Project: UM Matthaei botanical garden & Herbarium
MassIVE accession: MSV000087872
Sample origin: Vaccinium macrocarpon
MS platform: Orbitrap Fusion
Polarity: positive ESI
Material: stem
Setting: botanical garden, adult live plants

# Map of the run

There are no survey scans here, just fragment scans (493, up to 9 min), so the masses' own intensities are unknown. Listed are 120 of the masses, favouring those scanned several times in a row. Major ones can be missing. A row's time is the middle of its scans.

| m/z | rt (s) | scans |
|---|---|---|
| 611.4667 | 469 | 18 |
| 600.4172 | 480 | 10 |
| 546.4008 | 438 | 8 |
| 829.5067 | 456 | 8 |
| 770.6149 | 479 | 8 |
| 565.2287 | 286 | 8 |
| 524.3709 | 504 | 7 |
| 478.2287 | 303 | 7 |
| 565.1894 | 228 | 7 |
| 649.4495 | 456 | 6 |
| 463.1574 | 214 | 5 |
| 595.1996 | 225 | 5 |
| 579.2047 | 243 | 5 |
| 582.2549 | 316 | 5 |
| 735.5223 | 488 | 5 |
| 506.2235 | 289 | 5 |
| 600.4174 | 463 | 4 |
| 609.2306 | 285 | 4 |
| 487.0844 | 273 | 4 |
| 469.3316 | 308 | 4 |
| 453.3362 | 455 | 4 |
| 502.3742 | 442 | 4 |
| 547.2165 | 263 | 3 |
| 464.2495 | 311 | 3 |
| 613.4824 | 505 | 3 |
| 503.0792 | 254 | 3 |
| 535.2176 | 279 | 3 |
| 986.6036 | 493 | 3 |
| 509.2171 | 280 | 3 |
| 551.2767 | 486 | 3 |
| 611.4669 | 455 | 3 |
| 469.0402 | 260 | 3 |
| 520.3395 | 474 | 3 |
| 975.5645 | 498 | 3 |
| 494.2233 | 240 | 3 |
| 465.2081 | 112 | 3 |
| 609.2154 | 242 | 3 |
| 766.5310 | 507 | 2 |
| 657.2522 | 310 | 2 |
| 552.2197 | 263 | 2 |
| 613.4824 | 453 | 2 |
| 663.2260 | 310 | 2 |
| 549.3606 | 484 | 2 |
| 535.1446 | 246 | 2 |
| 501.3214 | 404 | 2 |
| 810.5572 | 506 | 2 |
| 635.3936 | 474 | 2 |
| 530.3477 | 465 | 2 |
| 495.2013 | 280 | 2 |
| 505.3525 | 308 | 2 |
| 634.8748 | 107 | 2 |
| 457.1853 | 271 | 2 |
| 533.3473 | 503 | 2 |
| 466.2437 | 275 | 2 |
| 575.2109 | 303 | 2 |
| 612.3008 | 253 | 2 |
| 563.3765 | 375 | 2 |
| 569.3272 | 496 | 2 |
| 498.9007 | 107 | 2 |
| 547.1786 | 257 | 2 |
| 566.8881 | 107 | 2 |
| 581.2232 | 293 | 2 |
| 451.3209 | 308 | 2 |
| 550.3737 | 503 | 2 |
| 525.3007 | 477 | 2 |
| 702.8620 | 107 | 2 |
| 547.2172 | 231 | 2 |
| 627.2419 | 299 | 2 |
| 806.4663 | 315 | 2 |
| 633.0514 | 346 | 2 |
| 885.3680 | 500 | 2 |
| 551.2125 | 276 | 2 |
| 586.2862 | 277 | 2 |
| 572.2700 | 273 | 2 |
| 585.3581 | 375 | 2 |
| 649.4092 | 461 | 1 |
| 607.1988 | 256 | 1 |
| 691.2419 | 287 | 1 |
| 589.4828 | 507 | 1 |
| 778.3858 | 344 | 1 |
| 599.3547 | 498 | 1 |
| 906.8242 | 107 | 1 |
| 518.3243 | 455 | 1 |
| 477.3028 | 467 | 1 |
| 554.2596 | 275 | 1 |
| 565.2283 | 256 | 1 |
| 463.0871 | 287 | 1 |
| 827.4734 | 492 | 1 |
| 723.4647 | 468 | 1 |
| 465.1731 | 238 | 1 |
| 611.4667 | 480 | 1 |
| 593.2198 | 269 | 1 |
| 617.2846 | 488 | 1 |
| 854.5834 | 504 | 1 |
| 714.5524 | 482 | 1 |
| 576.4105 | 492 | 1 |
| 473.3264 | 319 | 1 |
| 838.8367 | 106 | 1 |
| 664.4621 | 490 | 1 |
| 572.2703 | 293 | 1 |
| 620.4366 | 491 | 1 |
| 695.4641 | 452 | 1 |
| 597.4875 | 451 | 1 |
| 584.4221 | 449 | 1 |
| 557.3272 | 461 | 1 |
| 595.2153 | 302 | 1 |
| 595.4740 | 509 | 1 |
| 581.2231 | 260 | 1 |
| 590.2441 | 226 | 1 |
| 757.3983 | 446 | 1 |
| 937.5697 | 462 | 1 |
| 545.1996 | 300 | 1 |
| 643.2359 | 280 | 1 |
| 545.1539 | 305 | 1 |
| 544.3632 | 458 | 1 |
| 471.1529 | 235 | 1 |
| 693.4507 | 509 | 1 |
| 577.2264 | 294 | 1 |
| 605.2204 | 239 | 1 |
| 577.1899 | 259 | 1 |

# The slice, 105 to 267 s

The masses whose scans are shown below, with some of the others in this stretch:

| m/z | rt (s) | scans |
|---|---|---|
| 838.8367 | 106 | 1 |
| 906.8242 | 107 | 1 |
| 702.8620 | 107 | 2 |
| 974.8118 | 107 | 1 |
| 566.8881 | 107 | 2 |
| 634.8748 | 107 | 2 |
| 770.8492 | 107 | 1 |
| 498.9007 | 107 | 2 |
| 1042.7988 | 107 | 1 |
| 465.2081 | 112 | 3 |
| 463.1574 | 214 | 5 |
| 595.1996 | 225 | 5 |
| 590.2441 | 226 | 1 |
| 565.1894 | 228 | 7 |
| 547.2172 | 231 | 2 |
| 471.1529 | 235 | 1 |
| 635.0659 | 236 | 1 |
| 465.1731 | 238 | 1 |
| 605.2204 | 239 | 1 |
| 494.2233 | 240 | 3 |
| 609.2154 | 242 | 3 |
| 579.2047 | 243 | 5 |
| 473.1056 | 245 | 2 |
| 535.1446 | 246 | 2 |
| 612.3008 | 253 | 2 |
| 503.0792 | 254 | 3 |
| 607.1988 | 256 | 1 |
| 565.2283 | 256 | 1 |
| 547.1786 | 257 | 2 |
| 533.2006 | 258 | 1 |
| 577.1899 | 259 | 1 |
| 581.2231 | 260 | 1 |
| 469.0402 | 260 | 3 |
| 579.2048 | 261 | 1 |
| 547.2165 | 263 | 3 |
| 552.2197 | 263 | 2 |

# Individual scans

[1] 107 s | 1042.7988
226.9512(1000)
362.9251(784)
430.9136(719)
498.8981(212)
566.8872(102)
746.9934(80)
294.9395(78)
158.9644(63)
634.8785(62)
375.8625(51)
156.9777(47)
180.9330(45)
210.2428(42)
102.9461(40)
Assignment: Reads as salt cluster ion. Confidence 0.95.

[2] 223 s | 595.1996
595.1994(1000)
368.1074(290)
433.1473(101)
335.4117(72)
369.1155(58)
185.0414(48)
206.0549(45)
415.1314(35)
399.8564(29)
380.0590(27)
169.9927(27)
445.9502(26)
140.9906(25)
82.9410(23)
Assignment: Ion C26H36NaO14+, likely [M+Na]+ of C26H36O14; structure open. Confidence 0.95. Likely class: Lignan glycosides.
Annotated peaks: 595.1994: C26H36NaO14+ precursor | 433.1473: C20H26NaO9+ | 369.1155: C15H22NaO9+ | 368.1074: C15H21NaO9+• | 206.0549: C9H11NaO4+• | 185.0414: C6H10NaO5+

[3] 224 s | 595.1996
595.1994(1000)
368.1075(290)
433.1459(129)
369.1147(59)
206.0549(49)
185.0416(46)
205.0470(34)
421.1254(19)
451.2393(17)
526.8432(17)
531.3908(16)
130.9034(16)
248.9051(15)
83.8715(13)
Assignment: Ion C26H36NaO14+, likely [M+Na]+ of C26H36O14; structure open. Confidence 0.98. Likely class: Lignan glycosides.
Annotated peaks: 595.1994: C26H36NaO14+ precursor | 433.1459: C20H26NaO9+ | 369.1147: C15H22NaO9+ | 368.1075: C15H21NaO9+• | 206.0549: C9H11NaO4+• | 205.0470: C9H10NaO4+ | 185.0416: C6H10NaO5+

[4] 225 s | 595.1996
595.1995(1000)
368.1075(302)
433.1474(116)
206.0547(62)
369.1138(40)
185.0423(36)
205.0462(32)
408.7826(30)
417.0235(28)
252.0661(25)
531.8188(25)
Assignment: Ion C26H36NaO14+, likely [M+Na]+ of C26H36O14; structure open. Confidence 0.98. Likely class: Lignan glycosides.
Annotated peaks: 595.1995: C26H36NaO14+ precursor | 433.1474: C20H26NaO9+ | 368.1075: C15H21NaO9+• | 206.0547: C9H11NaO4+• | 185.0423: C6H10NaO5+

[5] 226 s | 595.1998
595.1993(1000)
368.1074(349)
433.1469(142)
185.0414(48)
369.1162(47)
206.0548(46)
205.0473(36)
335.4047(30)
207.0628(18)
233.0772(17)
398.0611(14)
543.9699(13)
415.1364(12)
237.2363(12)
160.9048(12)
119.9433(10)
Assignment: Ion C26H36NaO14+, likely [M+Na]+ of C26H36O14; structure open. Confidence 0.98. Likely class: Lignan glycosides.
Annotated peaks: 595.1993: C26H36NaO14+ precursor | 433.1469: C20H26NaO9+ | 369.1162: C15H22NaO9+ | 368.1074: C15H21NaO9+• | 207.0628: C9H12NaO4+ | 206.0548: C9H11NaO4+• | 205.0473: C9H10NaO4+ | 185.0414: C6H10NaO5+

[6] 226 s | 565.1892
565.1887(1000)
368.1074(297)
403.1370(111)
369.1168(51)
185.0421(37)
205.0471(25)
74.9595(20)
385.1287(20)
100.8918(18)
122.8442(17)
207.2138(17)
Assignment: Ion C25H34NaO13+, likely [M+Na]+ of C25H34O13; structure open. Confidence 0.97.
Possible structures for C25H34O13 [M+Na]+ (probability): COc1cc(C(O)C(CO)Oc2c(O)cc(CCCO)cc2OC2OC(CO)C(O)C(O)C2O)ccc1O: 0.13 | something else: 0.87
Annotated peaks: 565.1887: C25H34NaO13+ precursor | 403.1370: C19H24NaO8+ | 368.1074: C15H21NaO9+• | 205.0471: C9H10NaO4+ | 185.0421: C6H10NaO5+

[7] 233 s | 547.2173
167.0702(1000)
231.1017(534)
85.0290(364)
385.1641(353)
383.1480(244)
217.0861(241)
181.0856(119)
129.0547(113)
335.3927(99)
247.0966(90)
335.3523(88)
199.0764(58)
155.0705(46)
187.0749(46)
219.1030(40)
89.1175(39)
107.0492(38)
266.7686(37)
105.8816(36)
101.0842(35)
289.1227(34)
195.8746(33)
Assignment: The ion is C28H35O11+. Confidence 0.99.
Annotated peaks: 385.1641: C22H25O6+ | 383.1480: C22H23O6+ | 247.0966: C14H15O4+ | 231.1017: C14H15O3+ | 217.0861: C13H13O3+ | 199.0764: C13H11O2+ | 187.0749: C12H11O2+ | 181.0856: C10H13O3+ | 167.0702: C9H11O3+ | 155.0705: C8H11O3+ | 129.0547: C6H9O3+ | 85.0290: C4H5O2+

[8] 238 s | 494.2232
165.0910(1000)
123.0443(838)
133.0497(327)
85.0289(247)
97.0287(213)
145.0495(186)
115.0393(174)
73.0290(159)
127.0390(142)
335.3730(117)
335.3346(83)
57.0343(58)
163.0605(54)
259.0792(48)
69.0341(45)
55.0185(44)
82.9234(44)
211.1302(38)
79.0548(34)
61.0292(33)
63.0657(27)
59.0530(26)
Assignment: Ion C21H36NO12+, likely [M+NH4]+ of C21H32O12; structure open. Confidence 0.98.
Annotated peaks: 165.0910: C10H13O2+ | 163.0605: C6H11O5+ | 145.0495: C6H9O4+ | 133.0497: C5H9O4+ | 127.0390: C6H7O3+ | 123.0443: C7H7O2+ | 115.0393: C5H7O3+ | 97.0287: C5H5O2+ | 85.0289: C4H5O2+ | 73.0290: C3H5O2+ | 69.0341: C4H5O+ | 57.0343: C3H5O+ | 55.0185: C3H3O+

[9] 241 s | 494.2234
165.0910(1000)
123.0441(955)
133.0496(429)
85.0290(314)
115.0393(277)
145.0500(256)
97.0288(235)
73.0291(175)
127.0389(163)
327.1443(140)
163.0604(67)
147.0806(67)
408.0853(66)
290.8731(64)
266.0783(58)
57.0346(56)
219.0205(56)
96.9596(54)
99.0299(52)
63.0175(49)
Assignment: Ion C21H36NO12+, likely [M+NH4]+ of C21H32O12; structure open. Confidence 0.98.
Annotated peaks: 327.1443: C16H23O7+ | 165.0910: C10H13O2+ | 163.0604: C6H11O5+ | 147.0806: C10H11O+ | 145.0500: C6H9O4+ | 133.0496: C5H9O4+ | 127.0389: C6H7O3+ | 123.0441: C7H7O2+ | 115.0393: C5H7O3+ | 97.0288: C5H5O2+ | 85.0290: C4H5O2+ | 73.0291: C3H5O2+

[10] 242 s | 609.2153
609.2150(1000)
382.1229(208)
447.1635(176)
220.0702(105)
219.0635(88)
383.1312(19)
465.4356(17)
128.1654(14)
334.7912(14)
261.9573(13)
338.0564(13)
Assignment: Ion C27H38NaO14+, likely [M+Na]+ of C27H38O14; structure open. Confidence 0.99. Likely class: Lignan glycosides.
Possible structures for C27H38O14 [M+Na]+ (probability): COc1cc(C(O)C(CO)Oc2c(OC)cc(CCCO)cc2OC2OC(CO)C(O)C(O)C2O)cc(OC)c1O (in silico): 0.08 | COc1cc(C(C)O)cc(OC)c1OC(CO)C(O)c1cc(OC)c(OC2OC(CO)C(O)C(O)C2O)c(OC)c1 (in silico): 0.06 | something else: 0.86
Annotated peaks: 609.2150: C27H38NaO14+ precursor | 447.1635: C21H28NaO9+ | 383.1312: C16H24NaO9+ | 382.1229: C16H23NaO9+• | 220.0702: C10H13NaO4+• | 219.0635: C10H12NaO4+

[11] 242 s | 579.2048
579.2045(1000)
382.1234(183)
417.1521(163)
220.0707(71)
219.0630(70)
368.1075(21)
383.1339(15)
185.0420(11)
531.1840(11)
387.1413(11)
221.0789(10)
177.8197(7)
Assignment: Ion C26H36NaO13+, likely [M+Na]+ of C26H36O13; structure open. Confidence 0.98. Likely class: Lignan glycosides.
Annotated peaks: 579.2045: C26H36NaO13+ precursor | 531.1840: C25H32NaO11+ (loss of CH4O2) | 417.1521: C20H26NaO8+ | 387.1413: C19H24NaO7+ | 383.1339: C18H23O9+ | 382.1234: C16H23NaO9+• | 368.1075: C15H21NaO9+• | 221.0789: C10H14NaO4+ | 220.0707: C10H13NaO4+• | 219.0630: C10H12NaO4+ | 185.0420: C6H10NaO5+

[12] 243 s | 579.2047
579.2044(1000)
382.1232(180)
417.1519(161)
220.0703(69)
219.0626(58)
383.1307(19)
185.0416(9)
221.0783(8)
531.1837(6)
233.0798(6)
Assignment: Ion C26H36NaO13+, likely [M+Na]+ of C26H36O13; structure open. Confidence 0.98.
Annotated peaks: 579.2044: C26H36NaO13+ precursor | 417.1519: C20H26NaO8+ | 383.1307: C16H24NaO9+ | 382.1232: C16H23NaO9+• | 221.0783: C10H14NaO4+ | 220.0703: C10H13NaO4+• | 219.0626: C10H12NaO4+ | 185.0416: C6H10NaO5+

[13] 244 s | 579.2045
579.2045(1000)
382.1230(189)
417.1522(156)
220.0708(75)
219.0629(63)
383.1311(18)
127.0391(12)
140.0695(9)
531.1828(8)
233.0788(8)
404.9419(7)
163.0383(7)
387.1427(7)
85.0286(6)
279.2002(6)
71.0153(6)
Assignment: Ion C26H36NaO13+, likely [M+Na]+ of C26H36O13; structure open. Confidence 0.98. Likely class: Lignan glycosides.
Annotated peaks: 579.2045: C26H36NaO13+ precursor | 531.1828: C25H32NaO11+ (loss of CH4O2) | 417.1522: C20H26NaO8+ | 383.1311: C16H24NaO9+ | 382.1230: C16H23NaO9+• | 233.0788: C11H14NaO4+ | 220.0708: C10H13NaO4+• | 219.0629: C10H12NaO4+ | 127.0391: C6H7O3+

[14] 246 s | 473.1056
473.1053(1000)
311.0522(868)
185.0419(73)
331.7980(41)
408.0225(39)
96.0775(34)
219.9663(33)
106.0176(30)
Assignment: The ion is C21H22NaO11+. Confidence 0.96.
Possible structures for C21H22O11 [M+Na]+ (probability): Hovetrichoside C, O=C1c2c(OC3OC(CO)C(O)C(O)C3O)cc(O)cc2OC1(O)Cc1ccc(O)cc1: 0.12 | Maesopsin 6-glucopyranoside, O=C1c2c(O)cc(OC3OC(CO)C(O)C(O)C3O)cc2OC1(O)Cc1ccc(O)cc1: 0.04 | something else: 0.84
Annotated peaks: 473.1053: C21H22NaO11+ precursor | 311.0522: C15H12NaO6+ | 185.0419: C6H10NaO5+

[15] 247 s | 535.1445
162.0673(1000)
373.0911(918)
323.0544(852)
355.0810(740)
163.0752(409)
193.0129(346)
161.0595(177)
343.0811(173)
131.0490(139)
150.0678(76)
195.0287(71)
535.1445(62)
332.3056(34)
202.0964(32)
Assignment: Ion C25H27O13+, likely [M+H]+ of C25H26O13; structure open. Confidence 0.99.
Annotated peaks: 535.1445: C25H27O13+ precursor | 373.0911: C19H17O8+ | 355.0810: C19H15O7+ | 343.0811: C18H15O7+ | 323.0544: C18H11O6+ | 195.0287: C9H7O5+ | 193.0129: C9H5O5+ | 163.0752: C10H11O2+ | 162.0673: C10H10O2+• | 161.0595: C10H9O2+ | 131.0490: C9H7O+

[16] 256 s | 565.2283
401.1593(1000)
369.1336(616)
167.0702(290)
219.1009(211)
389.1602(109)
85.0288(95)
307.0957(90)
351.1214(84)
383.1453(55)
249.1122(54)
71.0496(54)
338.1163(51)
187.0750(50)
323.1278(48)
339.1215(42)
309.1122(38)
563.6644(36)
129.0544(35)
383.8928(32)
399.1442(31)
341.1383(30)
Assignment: Ion C28H37O12+, likely [M+H]+ of C28H36O12; structure open. Confidence 0.80.
Annotated peaks: 401.1593: C22H25O7+ | 389.1602: C21H25O7+ | 369.1336: C21H21O6+ | 339.1215: C20H19O5+ | 323.1278: C20H19O4+ | 307.0957: C19H15O4+ | 249.1122: C14H17O4+ | 219.1009: C13H15O3+ | 187.0750: C12H11O2+ | 167.0702: C9H11O3+ | 85.0288: C4H5O2+ | 71.0496: C4H7O+

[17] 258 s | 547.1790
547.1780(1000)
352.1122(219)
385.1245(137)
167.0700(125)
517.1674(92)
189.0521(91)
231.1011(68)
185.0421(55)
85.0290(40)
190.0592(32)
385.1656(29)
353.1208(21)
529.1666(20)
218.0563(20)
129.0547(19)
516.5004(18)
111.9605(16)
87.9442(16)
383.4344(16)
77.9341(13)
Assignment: Ion C25H32NaO12+, likely [M+Na]+ of C25H32O12; structure open. Confidence 0.95.
Possible structures for C25H32O12 [M+Na]+ (probability): COc1cc(C(=O)C(CO)Oc2ccc(CCCO)cc2OC2OC(CO)C(O)C(O)C2O)ccc1O (in silico): 0.17 | something else: 0.83
Annotated peaks: 547.1780: C25H32NaO12+ precursor | 529.1666: C25H30NaO11+ (loss of H2O) | 517.1674: C24H30NaO11+ (loss of CH2O) | 385.1656: C22H25O6+ | 385.1245: C19H22NaO7+ | 353.1208: C15H22NaO8+ | 352.1122: C15H21NaO8+• | 231.1011: C14H15O3+ | 189.0521: C9H10NaO3+ | 185.0421: C6H10NaO5+ | 167.0700: C9H11O3+ | 129.0547: C6H9O3+ | 85.0290: C4H5O2+

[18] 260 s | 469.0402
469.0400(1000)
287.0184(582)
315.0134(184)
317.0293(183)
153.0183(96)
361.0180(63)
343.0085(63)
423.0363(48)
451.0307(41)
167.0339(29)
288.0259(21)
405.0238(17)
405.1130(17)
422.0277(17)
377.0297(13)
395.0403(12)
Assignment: Ion C22H13O12+, likely [M+H]+ of C22H12O12; structure open. Confidence 0.73.
Annotated peaks: 469.0400: C22H13O12+ precursor | 423.0363: C21H11O10+ (loss of CH2O2) | 361.0180: C16H9O10+ | 317.0293: C15H9O8+ | 153.0183: C7H5O4+

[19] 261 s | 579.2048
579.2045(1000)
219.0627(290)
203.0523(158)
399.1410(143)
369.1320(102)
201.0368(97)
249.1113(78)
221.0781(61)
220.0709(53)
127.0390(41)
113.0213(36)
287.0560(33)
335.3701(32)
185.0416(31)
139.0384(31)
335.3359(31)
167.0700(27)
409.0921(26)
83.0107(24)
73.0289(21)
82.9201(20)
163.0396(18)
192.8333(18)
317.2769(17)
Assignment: Ion C26H36NaO13+, likely [M+Na]+ of C26H36O13; structure open. Confidence 0.98.
Annotated peaks: 579.2045: C26H36NaO13+ precursor | 399.1410: C20H24NaO7+ | 369.1320: C19H22NaO6+ | 287.0560: C15H11O6+ | 221.0781: C10H14NaO4+ | 220.0709: C10H13NaO4+• | 219.0627: C10H12NaO4+ | 203.0523: C6H12NaO6+ | 201.0368: C6H10NaO6+ | 185.0416: C6H10NaO5+ | 167.0700: C9H11O3+ | 163.0396: C9H7O3+ | 139.0384: C7H7O3+ | 127.0390: C6H7O3+ | 113.0213: C3H6NaO3+ | 83.0107: C2H4NaO2+ | 73.0289: C3H5O2+

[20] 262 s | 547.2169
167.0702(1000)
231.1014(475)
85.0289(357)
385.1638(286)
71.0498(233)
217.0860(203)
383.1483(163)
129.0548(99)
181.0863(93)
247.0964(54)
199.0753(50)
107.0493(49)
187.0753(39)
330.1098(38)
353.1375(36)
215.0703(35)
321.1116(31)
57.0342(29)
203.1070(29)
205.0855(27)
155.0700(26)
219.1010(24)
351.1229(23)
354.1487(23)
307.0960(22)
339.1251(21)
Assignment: The ion is C28H35O11+. Confidence 0.99.
Annotated peaks: 385.1638: C22H25O6+ | 383.1483: C22H23O6+ | 247.0964: C14H15O4+ | 231.1014: C14H15O3+ | 217.0860: C13H13O3+ | 199.0753: C13H11O2+ | 181.0863: C10H13O3+ | 167.0702: C9H11O3+ | 129.0548: C6H9O3+ | 107.0493: C7H7O+ | 85.0289: C4H5O2+ | 71.0498: C4H7O+

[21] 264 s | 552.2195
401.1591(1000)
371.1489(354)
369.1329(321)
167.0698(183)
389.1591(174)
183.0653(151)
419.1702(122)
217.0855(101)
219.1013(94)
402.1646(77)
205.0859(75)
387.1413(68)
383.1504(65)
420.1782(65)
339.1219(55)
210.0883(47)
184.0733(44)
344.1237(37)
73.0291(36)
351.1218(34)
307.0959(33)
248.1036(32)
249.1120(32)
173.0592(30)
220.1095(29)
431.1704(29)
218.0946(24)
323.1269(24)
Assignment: Tentative formulas, best first: C23H39NO12P+ 0.26. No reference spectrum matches.

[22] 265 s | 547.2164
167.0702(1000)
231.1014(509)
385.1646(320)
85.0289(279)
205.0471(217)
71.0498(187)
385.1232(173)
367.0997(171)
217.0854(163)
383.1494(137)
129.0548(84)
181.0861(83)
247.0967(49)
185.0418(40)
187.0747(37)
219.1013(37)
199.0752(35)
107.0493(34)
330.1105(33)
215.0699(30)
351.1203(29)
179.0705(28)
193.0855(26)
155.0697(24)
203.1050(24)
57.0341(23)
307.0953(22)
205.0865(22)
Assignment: The ion is C28H35O11+. Confidence 0.99.
Annotated peaks: 385.1646: C22H25O6+ | 383.1494: C22H23O6+ | 247.0967: C14H15O4+ | 231.1014: C14H15O3+ | 217.0854: C13H13O3+ | 181.0861: C10H13O3+ | 167.0702: C9H11O3+ | 129.0548: C6H9O3+ | 85.0289: C4H5O2+ | 71.0498: C4H7O+

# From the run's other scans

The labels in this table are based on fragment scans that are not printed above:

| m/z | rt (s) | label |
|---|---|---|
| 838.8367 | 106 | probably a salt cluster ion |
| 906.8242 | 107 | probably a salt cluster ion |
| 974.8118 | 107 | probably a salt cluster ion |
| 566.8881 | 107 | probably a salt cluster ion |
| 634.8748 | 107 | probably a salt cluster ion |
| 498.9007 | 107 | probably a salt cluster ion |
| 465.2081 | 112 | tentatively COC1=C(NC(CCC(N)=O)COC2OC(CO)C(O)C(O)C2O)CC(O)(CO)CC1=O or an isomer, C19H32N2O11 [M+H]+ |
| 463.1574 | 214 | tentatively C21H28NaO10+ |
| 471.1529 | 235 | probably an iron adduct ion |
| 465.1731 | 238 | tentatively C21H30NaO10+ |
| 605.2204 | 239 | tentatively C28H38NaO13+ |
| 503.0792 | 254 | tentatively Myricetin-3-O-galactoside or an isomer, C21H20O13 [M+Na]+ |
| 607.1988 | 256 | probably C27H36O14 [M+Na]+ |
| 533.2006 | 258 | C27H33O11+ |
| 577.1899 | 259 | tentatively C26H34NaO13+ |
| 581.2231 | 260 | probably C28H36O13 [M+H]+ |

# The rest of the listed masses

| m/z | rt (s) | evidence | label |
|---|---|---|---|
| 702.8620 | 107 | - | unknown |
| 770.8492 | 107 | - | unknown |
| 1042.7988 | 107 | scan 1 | probably a salt cluster ion |
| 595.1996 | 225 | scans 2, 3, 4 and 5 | probably C26H36O14 [M+Na]+ |
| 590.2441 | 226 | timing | probably [M+NH4]+ of the molecule that gives 595.1996 (C26H36O14) |
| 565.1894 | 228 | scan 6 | probably C25H34O13 [M+Na]+ |
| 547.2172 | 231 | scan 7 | C28H35O11+ |
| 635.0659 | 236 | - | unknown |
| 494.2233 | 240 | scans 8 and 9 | probably C21H32O12 [M+NH4]+ |
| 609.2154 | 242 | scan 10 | probably C27H38O14 [M+Na]+ |
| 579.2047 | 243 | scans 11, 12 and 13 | probably C26H36O13 [M+Na]+ |
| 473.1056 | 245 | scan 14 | C21H22NaO11+ |
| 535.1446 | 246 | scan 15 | probably C25H26O13 [M+H]+ |
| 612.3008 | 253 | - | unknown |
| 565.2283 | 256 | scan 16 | probably C28H36O12 [M+H]+ |
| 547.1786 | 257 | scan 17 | probably C25H32O12 [M+Na]+ |
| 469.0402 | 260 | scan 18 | probably C22H12O12 [M+H]+ |
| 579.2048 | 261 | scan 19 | probably C26H36O13 [M+Na]+ |
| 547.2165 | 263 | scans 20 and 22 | C28H35O11+ |
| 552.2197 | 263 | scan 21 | unknown |

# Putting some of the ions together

- At 225 s, 2 masses probably come from one molecule, C26H36O14: 595.1996 [M+Na]+ and 590.2441 [M+NH4]+.